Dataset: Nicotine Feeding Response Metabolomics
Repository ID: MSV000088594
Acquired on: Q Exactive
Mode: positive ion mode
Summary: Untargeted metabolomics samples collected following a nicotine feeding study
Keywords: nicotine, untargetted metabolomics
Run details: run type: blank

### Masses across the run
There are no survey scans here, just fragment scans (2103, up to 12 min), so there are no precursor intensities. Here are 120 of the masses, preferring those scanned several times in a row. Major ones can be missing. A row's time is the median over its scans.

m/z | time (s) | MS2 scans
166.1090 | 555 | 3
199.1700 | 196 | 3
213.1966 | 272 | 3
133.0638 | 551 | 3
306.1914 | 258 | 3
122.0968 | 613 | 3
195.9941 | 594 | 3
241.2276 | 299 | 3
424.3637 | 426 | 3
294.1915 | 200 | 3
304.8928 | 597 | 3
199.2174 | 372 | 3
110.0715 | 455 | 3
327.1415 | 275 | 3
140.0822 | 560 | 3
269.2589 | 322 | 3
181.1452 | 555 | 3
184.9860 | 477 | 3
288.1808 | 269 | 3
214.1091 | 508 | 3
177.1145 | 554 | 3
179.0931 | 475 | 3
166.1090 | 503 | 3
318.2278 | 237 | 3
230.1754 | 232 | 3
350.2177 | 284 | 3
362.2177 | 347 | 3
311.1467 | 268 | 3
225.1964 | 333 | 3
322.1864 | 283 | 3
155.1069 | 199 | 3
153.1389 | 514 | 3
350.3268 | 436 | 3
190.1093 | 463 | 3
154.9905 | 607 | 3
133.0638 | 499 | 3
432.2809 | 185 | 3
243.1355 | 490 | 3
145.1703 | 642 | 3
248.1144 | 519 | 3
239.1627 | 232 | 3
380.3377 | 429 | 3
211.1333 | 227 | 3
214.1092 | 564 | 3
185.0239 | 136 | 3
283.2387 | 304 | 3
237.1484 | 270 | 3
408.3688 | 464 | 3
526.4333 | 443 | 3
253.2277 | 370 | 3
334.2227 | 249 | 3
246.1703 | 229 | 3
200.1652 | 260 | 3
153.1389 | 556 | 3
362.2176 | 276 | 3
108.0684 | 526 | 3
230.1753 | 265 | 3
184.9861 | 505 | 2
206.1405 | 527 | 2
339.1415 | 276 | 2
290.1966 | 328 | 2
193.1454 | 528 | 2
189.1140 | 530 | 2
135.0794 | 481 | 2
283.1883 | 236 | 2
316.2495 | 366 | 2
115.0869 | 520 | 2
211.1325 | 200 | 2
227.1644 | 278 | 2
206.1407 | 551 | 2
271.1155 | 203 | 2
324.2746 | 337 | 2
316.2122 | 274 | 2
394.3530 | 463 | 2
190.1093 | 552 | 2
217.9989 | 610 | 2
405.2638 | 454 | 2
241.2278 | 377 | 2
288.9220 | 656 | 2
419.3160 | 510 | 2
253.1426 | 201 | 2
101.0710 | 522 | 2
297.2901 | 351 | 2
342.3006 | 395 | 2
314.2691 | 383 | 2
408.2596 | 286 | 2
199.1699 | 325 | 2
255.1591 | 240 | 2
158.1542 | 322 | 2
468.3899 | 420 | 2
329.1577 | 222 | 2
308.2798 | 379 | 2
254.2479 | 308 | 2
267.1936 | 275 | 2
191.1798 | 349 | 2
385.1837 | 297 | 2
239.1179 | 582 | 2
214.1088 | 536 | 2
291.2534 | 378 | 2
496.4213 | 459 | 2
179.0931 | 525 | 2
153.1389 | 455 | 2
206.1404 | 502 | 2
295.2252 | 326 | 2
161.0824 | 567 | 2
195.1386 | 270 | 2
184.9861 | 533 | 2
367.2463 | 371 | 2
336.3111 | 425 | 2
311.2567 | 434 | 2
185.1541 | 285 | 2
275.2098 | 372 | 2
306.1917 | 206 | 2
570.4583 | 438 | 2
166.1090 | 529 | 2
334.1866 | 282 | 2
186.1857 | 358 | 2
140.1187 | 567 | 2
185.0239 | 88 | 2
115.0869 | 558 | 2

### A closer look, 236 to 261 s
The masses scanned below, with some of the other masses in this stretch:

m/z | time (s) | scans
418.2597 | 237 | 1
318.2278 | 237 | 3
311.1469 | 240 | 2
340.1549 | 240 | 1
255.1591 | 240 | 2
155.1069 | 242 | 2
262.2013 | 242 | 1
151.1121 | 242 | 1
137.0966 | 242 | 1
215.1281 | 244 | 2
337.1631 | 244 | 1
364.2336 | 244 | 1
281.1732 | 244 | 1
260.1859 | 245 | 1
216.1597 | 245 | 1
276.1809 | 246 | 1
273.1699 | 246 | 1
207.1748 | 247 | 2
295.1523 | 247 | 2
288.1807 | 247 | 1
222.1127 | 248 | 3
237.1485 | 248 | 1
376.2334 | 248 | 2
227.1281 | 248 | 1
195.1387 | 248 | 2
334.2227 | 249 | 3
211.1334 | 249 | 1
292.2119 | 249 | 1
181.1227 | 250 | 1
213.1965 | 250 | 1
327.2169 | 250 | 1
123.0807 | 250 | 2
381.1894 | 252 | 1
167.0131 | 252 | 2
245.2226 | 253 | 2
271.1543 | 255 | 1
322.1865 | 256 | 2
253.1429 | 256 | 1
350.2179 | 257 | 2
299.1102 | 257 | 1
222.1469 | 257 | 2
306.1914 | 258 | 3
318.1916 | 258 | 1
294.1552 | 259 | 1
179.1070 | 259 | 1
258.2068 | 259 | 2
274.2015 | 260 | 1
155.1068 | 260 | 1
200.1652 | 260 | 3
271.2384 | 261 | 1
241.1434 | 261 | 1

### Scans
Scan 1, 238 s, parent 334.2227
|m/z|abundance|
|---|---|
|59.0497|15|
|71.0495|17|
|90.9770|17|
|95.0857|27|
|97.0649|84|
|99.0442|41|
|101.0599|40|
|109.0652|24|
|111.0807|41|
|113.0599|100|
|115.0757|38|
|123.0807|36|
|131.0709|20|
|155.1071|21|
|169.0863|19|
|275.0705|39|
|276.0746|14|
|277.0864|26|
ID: Ion C16H32NO6+, likely [M+NH4]+ of C16H28O6; structure open.
Peaks:
- 169.0863 C9H13O3+
- 155.1071 C9H15O2+
- 131.0709 C6H11O3+
- 123.0807 C8H11O+
- 115.0757 C6H11O2+
- 113.0599 C6H9O2+
- 111.0807 C7H11O+
- 109.0652 C7H9O+
- 101.0599 C5H9O2+
- 99.0442 C5H7O2+
- 97.0649 C6H9O+
- 95.0857 C7H11+
- 71.0495 C4H7O+
- 59.0497 C3H7O+

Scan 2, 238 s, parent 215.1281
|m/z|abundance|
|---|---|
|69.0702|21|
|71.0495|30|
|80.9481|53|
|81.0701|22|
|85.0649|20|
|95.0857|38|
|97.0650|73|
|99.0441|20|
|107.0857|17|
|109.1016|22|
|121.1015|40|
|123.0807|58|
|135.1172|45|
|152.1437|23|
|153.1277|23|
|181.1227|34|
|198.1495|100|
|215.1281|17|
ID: Ion formula probably C11H19O4+.
Peaks:
- 215.1281 precursor
- 153.1277 C10H17O+
- 135.1172 C10H15+
- 123.0807 C8H11O+
- 121.1015 C9H13+
- 109.1016 C8H13+
- 107.0857 C8H11+
- 99.0441 C5H7O2+
- 97.0650 C6H9O+
- 95.0857 C7H11+
- 85.0649 C5H9O+
- 81.0701 C6H9+
- 71.0495 C4H7O+
- 69.0702 C5H9+

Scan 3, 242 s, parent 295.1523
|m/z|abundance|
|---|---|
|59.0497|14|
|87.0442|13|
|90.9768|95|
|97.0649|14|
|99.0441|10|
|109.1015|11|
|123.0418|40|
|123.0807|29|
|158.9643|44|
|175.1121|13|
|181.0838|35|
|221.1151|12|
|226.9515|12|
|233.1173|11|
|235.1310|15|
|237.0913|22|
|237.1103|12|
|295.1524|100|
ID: Ion C14H24NaO5+, likely [M+Na]+ of C14H24O5; structure open. This ion alone may not settle the call.
Peaks:
- 295.1524 precursor
- 237.1103 C11H18NaO4+
- 235.1310 C12H20NaO3+
- 221.1151 C11H18NaO3+
- 181.0838 C8H14NaO3+
- 175.1121 C12H15O+
- 123.0807 C8H11O+
- 123.0418 C5H8NaO2+
- 109.1015 C8H13+
- 99.0441 C5H7O2+
- 97.0649 C6H9O+
- 87.0442 C4H7O2+
- 59.0497 C3H7O+

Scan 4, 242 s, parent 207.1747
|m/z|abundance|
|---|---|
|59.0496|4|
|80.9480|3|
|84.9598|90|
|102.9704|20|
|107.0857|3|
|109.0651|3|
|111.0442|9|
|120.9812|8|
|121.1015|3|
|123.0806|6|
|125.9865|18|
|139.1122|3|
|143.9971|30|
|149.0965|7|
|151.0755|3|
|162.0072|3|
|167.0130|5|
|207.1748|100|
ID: Ion formula probably C14H23O+. This spectrum alone may not be enough to confirm it. Much of the strong signal is not assigned to this ion.

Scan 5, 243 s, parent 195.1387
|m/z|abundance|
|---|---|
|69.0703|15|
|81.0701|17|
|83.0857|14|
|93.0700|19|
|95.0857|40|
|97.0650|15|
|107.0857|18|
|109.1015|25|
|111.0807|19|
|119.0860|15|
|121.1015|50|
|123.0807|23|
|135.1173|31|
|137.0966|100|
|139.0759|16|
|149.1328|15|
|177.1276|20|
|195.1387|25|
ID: Ion formula C12H19O2+; adduct and structure open.
Peaks:
- 195.1387 precursor
- 177.1276 C12H17O+
- 149.1328 C11H17+
- 139.0759 C8H11O2+
- 137.0966 C9H13O+
- 135.1173 C10H15+
- 123.0807 C8H11O+
- 121.1015 C9H13+
- 119.0860 C9H11+
- 111.0807 C7H11O+
- 109.1015 C8H13+
- 107.0857 C8H11+
- 97.0650 C6H9O+
- 95.0857 C7H11+
- 93.0700 C7H9+
- 83.0857 C6H11+
- 81.0701 C6H9+
- 69.0703 C5H9+

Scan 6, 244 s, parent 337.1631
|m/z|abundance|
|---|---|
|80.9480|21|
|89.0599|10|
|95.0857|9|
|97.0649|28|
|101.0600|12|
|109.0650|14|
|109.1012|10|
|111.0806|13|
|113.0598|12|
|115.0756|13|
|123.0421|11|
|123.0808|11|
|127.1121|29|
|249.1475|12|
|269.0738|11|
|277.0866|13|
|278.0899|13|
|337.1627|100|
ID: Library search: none. No confident formula. Losses from the precursor: C3H9N to 278.0899. Low-mass fragments fit 127.1121 C8H15O+, 123.0808 C8H11O+, 115.0756 C6H11O2+, 113.0598 C6H9O2+, 111.0806 C7H11O+, 109.1012 C8H13+, 109.0650 C7H9O+, 101.0600 C5H9O2+, 97.0649 C6H9O+, 95.0857 C7H11+, 89.0599 C4H9O2+.

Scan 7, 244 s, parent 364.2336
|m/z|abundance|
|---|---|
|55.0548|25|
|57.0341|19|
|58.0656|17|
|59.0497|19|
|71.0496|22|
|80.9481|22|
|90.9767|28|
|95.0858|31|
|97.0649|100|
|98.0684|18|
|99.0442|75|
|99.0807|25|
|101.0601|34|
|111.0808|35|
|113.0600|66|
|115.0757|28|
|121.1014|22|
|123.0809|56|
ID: Ion C17H34NO7+, likely [M+NH4]+ of C17H30O7; structure open.
Peaks:
- 123.0809 C8H11O+
- 121.1014 C9H13+
- 115.0757 C6H11O2+
- 113.0600 C6H9O2+
- 111.0808 C7H11O+
- 101.0601 C5H9O2+
- 99.0807 C6H11O+
- 99.0442 C5H7O2+
- 97.0649 C6H9O+
- 95.0858 C7H11+
- 71.0496 C4H7O+
- 59.0497 C3H7O+
- 57.0341 C3H5O+
- 55.0548 C4H7+

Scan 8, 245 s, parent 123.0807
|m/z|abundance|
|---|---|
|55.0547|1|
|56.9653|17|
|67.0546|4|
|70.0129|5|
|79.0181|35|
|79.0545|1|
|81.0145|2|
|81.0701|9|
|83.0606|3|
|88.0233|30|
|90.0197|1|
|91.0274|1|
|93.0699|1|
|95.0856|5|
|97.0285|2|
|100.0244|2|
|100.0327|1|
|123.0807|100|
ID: Ion C8H11O+, likely [M+H]+ of C8H10O; structure open.
Peaks:
- 123.0807 precursor
- 95.0856 C7H11+
- 81.0701 C6H9+
- 79.0181 C5H3O+
- 67.0546 C5H7+

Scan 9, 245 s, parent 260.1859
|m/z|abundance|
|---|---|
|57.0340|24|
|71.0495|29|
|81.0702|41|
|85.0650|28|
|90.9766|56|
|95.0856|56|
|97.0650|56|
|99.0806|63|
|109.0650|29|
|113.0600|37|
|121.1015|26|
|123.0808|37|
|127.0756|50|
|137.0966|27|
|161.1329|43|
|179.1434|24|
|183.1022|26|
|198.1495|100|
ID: Ion formula C13H26NO4+; adduct and structure open.
Peaks:
- 198.1495 C11H20NO2+
- 183.1022 C10H15O3+
- 179.1434 C12H19O+
- 161.1329 C12H17+
- 137.0966 C9H13O+
- 127.0756 C7H11O2+
- 123.0808 C8H11O+
- 121.1015 C9H13+
- 113.0600 C6H9O2+
- 109.0650 C7H9O+
- 99.0806 C6H11O+
- 97.0650 C6H9O+
- 95.0856 C7H11+
- 85.0650 C5H9O+
- 81.0702 C6H9+
- 71.0495 C4H7O+
- 57.0340 C3H5O+

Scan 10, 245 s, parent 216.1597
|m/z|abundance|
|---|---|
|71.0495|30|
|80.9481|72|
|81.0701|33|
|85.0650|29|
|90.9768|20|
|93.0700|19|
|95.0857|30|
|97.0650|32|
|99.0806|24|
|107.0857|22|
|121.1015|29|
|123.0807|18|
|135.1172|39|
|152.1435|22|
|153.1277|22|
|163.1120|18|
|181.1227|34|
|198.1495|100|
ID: Ion formula C11H22NO3+; adduct and structure open.
Peaks:
- 198.1495 C11H20NO2+
- 181.1227 C11H17O2+
- 163.1120 C11H15O+
- 153.1277 C10H17O+
- 152.1435 C10H18N+
- 135.1172 C10H15+
- 123.0807 C8H11O+
- 121.1015 C9H13+
- 107.0857 C8H11+
- 99.0806 C6H11O+
- 97.0650 C6H9O+
- 95.0857 C7H11+
- 93.0700 C7H9+
- 85.0650 C5H9O+
- 81.0701 C6H9+
- 71.0495 C4H7O+

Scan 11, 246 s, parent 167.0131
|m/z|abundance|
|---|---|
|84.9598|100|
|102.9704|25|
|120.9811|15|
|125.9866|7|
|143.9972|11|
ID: Likely inorganic or metal-containing ion.

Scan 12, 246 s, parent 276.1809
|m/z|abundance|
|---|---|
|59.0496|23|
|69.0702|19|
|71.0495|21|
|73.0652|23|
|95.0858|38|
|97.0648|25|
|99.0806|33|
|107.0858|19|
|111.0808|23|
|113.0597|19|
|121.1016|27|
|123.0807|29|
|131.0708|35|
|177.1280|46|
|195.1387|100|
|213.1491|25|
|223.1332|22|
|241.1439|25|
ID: Ion formula C13H26NO5+; adduct and structure open.
Peaks:
- 241.1439 C13H21O4+
- 223.1332 C13H19O3+
- 213.1491 C12H21O3+
- 195.1387 C12H19O2+
- 177.1280 C12H17O+
- 131.0708 C6H11O3+
- 123.0807 C8H11O+
- 121.1016 C9H13+
- 113.0597 C6H9O2+
- 111.0808 C7H11O+
- 107.0858 C8H11+
- 99.0806 C6H11O+
- 97.0648 C6H9O+
- 95.0858 C7H11+
- 73.0652 C4H9O+
- 71.0495 C4H7O+
- 69.0702 C5H9+
- 59.0496 C3H7O+

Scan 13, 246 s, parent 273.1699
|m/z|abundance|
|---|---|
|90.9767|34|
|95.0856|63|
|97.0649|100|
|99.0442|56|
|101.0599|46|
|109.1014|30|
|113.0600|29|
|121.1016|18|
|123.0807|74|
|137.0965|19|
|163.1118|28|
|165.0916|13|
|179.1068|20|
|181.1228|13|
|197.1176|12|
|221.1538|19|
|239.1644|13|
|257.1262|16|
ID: Appears at about the same time as scan 3, and together they fit one molecule, C14H24O5, as [M+Na]+ there and [M+H]+ here. So this ion is probably C14H25O5+.
Peaks:
- 197.1176 C11H17O3+
- 181.1228 C11H17O2+
- 179.1068 C11H15O2+
- 163.1118 C11H15O+
- 137.0965 C9H13O+
- 123.0807 C8H11O+
- 121.1016 C9H13+
- 113.0600 C6H9O2+
- 109.1014 C8H13+
- 101.0599 C5H9O2+
- 99.0442 C5H7O2+
- 97.0649 C6H9O+
- 95.0856 C7H11+

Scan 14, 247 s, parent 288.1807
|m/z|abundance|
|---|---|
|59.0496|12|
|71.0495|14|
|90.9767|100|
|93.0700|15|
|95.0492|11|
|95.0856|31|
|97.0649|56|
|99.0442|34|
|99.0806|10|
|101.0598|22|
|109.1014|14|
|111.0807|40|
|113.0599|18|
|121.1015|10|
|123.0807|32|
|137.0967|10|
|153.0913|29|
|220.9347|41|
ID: Ion formula C14H26NO5+; adduct and structure open. This ion alone may not settle the call.
Peaks:
- 153.0913 C9H13O2+
- 137.0967 C9H13O+
- 123.0807 C8H11O+
- 121.1015 C9H13+
- 113.0599 C6H9O2+
- 111.0807 C7H11O+
- 109.1014 C8H13+
- 101.0598 C5H9O2+
- 99.0806 C6H11O+
- 99.0442 C5H7O2+
- 97.0649 C6H9O+
- 95.0856 C7H11+
- 95.0492 C6H7O+
- 93.0700 C7H9+
- 71.0495 C4H7O+
- 59.0496 C3H7O+

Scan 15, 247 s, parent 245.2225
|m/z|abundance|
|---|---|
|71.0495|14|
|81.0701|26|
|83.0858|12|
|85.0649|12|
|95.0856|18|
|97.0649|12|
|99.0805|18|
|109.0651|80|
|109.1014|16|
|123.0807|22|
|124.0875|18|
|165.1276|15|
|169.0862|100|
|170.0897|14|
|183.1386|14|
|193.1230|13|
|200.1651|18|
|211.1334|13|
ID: Ion formula probably C13H29N2O2+. This ion alone may not settle the call.
Peaks:
- 200.1651 C11H22NO2+
- 123.0807 C8H11O+
- 109.1014 C8H13+
- 109.0651 C7H9O+
- 99.0805 C6H11O+
- 97.0649 C6H9O+
- 95.0856 C7H11+
- 85.0649 C5H9O+
- 83.0858 C6H11+
- 81.0701 C6H9+
- 71.0495 C4H7O+

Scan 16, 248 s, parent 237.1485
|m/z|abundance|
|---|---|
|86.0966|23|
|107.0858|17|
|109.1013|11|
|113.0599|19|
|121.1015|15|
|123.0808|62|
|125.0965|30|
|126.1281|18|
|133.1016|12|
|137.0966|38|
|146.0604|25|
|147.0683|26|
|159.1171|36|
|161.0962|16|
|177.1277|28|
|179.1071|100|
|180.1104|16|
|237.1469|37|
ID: Appears at about the same time as scan 3, and together they fit one molecule, C14H24O5, as [M+Na]+ there and [M+H-2H2O]+ here. Going by this scan only: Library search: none. No confident formula. Losses from the precursor: C2H4O2 to 177.1277. Low-mass fragments fit 159.1171 C12H15+, 137.0966 C9H13O+, 133.1016 C10H13+, 126.1281 C8H16N+, 125.0965 C8H13O+, 123.0808 C8H11O+, 121.1015 C9H13+, 113.0599 C6H9O2+, 109.1013 C8H13+, 107.0858 C8H11+, 86.0966 C5H12N+.

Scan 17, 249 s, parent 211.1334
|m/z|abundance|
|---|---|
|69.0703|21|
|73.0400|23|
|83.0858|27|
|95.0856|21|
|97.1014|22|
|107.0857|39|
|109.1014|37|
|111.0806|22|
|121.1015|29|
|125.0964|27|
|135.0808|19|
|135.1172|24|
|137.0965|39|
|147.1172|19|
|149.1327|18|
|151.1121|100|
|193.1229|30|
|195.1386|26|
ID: Ion formula C12H19O3+; adduct and structure open.
Peaks:
- 193.1229 C12H17O2+
- 151.1121 C10H15O+
- 149.1327 C11H17+
- 147.1172 C11H15+
- 137.0965 C9H13O+
- 135.1172 C10H15+
- 135.0808 C9H11O+
- 125.0964 C8H13O+
- 121.1015 C9H13+
- 111.0806 C7H11O+
- 109.1014 C8H13+
- 107.0857 C8H11+
- 97.1014 C7H13+
- 95.0856 C7H11+
- 83.0858 C6H11+
- 69.0703 C5H9+

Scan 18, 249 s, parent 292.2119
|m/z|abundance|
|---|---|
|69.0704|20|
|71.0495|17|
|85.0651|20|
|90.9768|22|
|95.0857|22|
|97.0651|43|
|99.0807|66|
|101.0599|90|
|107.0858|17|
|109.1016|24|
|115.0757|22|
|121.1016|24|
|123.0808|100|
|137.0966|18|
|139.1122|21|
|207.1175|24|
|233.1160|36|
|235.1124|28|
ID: Ion formula probably C14H30NO5+.
Peaks:
- 139.1122 C9H15O+
- 137.0966 C9H13O+
- 123.0808 C8H11O+
- 121.1016 C9H13+
- 115.0757 C6H11O2+
- 109.1016 C8H13+
- 107.0858 C8H11+
- 101.0599 C5H9O2+
- 99.0807 C6H11O+
- 97.0651 C6H9O+
- 95.0857 C7H11+
- 85.0651 C5H9O+
- 71.0495 C4H7O+
- 69.0704 C5H9+

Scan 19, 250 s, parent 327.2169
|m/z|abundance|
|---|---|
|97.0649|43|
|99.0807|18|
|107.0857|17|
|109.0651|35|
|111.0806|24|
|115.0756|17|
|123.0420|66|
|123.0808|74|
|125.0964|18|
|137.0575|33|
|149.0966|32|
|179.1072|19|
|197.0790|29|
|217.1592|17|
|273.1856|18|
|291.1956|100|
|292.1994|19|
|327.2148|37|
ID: Ion formula probably C18H31O5+. This spectrum alone may not be enough to confirm it.
Peaks:
- 327.2148 precursor
- 291.1956 C18H27O3+
- 273.1856 C18H25O2+
- 217.1592 C15H21O+
- 179.1072 C11H15O2+
- 149.0966 C10H13O+
- 125.0964 C8H13O+
- 123.0808 C8H11O+
- 115.0756 C6H11O2+
- 111.0806 C7H11O+
- 109.0651 C7H9O+
- 107.0857 C8H11+
- 99.0807 C6H11O+
- 97.0649 C6H9O+

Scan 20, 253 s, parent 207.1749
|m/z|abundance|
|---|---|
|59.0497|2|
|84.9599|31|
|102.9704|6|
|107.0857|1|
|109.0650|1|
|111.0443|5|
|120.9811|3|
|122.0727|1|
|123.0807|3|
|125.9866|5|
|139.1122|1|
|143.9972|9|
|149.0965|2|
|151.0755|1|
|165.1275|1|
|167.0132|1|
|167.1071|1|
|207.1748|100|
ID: Ion formula probably C14H23O+. This spectrum alone may not be enough to confirm it.

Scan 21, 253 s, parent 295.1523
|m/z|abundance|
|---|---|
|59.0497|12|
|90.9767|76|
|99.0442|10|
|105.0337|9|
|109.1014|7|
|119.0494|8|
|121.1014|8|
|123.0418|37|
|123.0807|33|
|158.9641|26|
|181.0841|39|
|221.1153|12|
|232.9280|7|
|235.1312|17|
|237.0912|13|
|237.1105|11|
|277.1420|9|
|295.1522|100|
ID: Ion C14H24NaO5+, likely [M+Na]+ of C14H24O5; structure open. This ion alone may not settle the call.
Peaks:
- 295.1522 precursor
- 277.1420 C14H22NaO4+
- 237.1105 C11H18NaO4+
- 235.1312 C12H20NaO3+
- 221.1153 C11H18NaO3+
- 181.0841 C8H14NaO3+
- 123.0807 C8H11O+
- 123.0418 C5H8NaO2+
- 121.1014 C9H13+
- 119.0494 C8H7O+
- 109.1014 C8H13+
- 105.0337 C7H5O+
- 99.0442 C5H7O2+
- 59.0497 C3H7O+

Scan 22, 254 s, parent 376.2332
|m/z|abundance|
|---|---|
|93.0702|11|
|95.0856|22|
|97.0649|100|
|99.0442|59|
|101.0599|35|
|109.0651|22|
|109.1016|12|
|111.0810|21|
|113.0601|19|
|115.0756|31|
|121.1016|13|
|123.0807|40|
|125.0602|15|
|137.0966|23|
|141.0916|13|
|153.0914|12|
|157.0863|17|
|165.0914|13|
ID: Ion formula C18H34NO7+; adduct and structure open.
Peaks:
- 165.0914 C10H13O2+
- 157.0863 C8H13O3+
- 153.0914 C9H13O2+
- 141.0916 C8H13O2+
- 137.0966 C9H13O+
- 125.0602 C7H9O2+
- 123.0807 C8H11O+
- 121.1016 C9H13+
- 115.0756 C6H11O2+
- 113.0601 C6H9O2+
- 111.0810 C7H11O+
- 109.1016 C8H13+
- 109.0651 C7H9O+
- 101.0599 C5H9O2+
- 99.0442 C5H7O2+
- 97.0649 C6H9O+
- 95.0856 C7H11+
- 93.0702 C7H9+

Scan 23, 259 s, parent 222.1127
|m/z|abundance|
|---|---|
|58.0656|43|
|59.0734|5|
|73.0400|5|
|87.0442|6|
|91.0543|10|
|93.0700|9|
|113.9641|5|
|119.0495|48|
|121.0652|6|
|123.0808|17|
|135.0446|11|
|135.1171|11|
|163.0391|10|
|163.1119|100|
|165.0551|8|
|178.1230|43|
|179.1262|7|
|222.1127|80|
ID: Ion formula C12H16NO3+; adduct and structure open. This scan alone may not settle the call.
Peaks:
- 222.1127 precursor
- 178.1230 C11H16NO+
- 165.0551 C9H9O3+
- 163.1119 C11H15O+
- 163.0391 C9H7O3+
- 135.1171 C10H15+
- 135.0446 C8H7O2+
- 123.0808 C8H11O+
- 121.0652 C8H9O+
- 119.0495 C8H7O+
- 93.0700 C7H9+
- 91.0543 C7H7+
- 87.0442 C4H7O2+
- 58.0656 C3H8N+
Ranked candidates for C12H16NO3 [M]+:
- C[N+](C)(C)CC(=O)c1ccc(C(=O)O)cc1 (in silico) 8%
- C[N+](C)(C)C(C(=O)O)C(=O)c1ccccc1 (in silico) 6%
- something else 86%

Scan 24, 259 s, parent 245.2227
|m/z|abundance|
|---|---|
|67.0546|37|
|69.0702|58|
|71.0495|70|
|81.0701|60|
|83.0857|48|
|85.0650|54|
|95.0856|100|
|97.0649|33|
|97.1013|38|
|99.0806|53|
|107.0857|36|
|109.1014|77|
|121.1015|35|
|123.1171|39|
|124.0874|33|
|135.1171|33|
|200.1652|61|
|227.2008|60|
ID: Ion formula probably C13H29N2O2+. This ion alone may not settle the call.
Peaks:
- 200.1652 C11H22NO2+
- 135.1171 C10H15+
- 123.1171 C9H15+
- 121.1015 C9H13+
- 109.1014 C8H13+
- 107.0857 C8H11+
- 99.0806 C6H11O+
- 97.1013 C7H13+
- 97.0649 C6H9O+
- 95.0856 C7H11+
- 85.0650 C5H9O+
- 83.0857 C6H11+
- 81.0701 C6H9+
- 71.0495 C4H7O+
- 69.0702 C5H9+
- 67.0546 C5H7+

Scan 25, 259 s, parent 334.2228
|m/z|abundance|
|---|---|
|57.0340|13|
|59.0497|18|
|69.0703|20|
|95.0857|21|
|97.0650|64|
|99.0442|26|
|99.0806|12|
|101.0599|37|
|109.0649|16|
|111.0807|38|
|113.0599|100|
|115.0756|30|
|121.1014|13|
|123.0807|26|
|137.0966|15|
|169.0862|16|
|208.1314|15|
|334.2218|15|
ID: Ion C16H32NO6+, likely [M+NH4]+ of C16H28O6; structure open.
Peaks:
- 334.2218 precursor
- 169.0862 C9H13O3+
- 137.0966 C9H13O+
- 123.0807 C8H11O+
- 121.1014 C9H13+
- 115.0756 C6H11O2+
- 113.0599 C6H9O2+
- 111.0807 C7H11O+
- 109.0649 C7H9O+
- 101.0599 C5H9O2+
- 99.0806 C6H11O+
- 99.0442 C5H7O2+
- 97.0650 C6H9O+
- 95.0857 C7H11+
- 69.0703 C5H9+
- 59.0497 C3H7O+
- 57.0340 C3H5O+

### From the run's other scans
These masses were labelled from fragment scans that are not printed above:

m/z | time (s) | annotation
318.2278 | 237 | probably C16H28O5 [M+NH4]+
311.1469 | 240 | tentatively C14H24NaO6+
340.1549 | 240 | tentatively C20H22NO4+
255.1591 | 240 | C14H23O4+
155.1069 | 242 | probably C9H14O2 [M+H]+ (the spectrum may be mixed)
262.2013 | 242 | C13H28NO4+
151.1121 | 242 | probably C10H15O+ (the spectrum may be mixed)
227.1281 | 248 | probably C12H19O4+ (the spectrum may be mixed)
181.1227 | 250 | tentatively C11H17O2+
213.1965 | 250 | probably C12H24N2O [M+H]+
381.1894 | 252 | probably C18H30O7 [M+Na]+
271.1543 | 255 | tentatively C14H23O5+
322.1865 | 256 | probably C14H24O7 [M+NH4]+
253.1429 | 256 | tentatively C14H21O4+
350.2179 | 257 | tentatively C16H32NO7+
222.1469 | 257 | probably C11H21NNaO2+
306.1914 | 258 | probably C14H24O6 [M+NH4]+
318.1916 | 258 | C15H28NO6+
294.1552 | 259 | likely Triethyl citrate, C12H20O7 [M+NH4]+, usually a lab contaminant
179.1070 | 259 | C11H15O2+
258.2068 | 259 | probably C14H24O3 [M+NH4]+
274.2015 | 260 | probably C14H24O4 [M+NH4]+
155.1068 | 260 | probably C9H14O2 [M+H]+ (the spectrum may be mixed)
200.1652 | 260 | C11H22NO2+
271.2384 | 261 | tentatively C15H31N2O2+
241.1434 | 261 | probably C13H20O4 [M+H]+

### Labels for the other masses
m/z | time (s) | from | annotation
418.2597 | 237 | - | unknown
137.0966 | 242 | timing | probably [M+H-H2O]+ of the molecule that gives 155.1069 (C9H14O2)
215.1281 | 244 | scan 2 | tentatively C11H19O4+
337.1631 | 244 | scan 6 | unknown
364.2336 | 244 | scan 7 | probably C17H30O7 [M+NH4]+
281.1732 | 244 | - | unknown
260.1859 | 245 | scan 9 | C13H26NO4+
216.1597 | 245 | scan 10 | C11H22NO3+
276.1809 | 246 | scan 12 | C13H26NO5+
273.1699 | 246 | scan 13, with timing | probably [M+H]+ of the molecule that gives 295.1523 (C14H24O5)
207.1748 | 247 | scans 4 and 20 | tentatively C14H23O+ (the spectrum may be mixed)
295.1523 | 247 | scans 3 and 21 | probably C14H24O5 [M+Na]+
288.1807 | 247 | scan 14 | probably C14H26NO5+
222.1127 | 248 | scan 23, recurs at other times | probably C12H16NO3+ (perhaps background, or a peak's tail)
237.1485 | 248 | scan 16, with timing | probably [M+H-2H2O]+ of the molecule that gives 295.1523 (C14H24O5)
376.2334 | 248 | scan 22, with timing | probably [M+NH4]+ of the molecule that gives 381.1894 (C18H30O7)
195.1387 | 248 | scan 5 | C12H19O2+
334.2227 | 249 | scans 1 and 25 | probably C16H28O6 [M+NH4]+
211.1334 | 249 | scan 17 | C12H19O3+
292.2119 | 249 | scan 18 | tentatively C14H30NO5+
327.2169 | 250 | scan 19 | tentatively C18H31O5+
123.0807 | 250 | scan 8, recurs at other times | probably C8H10O [M+H]+ (perhaps background, or a peak's tail)
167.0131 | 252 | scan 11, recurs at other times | probably an inorganic or metal-containing ion (perhaps background, or a peak's tail)
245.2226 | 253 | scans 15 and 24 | tentatively C13H29N2O2+
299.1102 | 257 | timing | probably [M+Na]+ of the molecule that gives 294.1552 (likely Triethyl citrate), usually a lab contaminant

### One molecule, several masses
- At 242 s, 2 masses probably come from one molecule, C9H14O2: 155.1069 [M+H]+ and 137.0966 [M+H-H2O]+.
- At 247 s, 3 masses probably come from one molecule, C14H24O5: 295.1523 [M+Na]+, 273.1699 [M+H]+ and 237.1485 [M+H-2H2O]+.
- At 252 s, 2 masses probably come from one molecule, C18H30O7: 381.1894 [M+Na]+ and 376.2334 [M+NH4]+.
- At 259 s, 2 masses probably come from one molecule, likely Triethyl citrate (C12H20O7), usually a lab contaminant: 294.1552 [M+NH4]+ and 299.1102 [M+Na]+.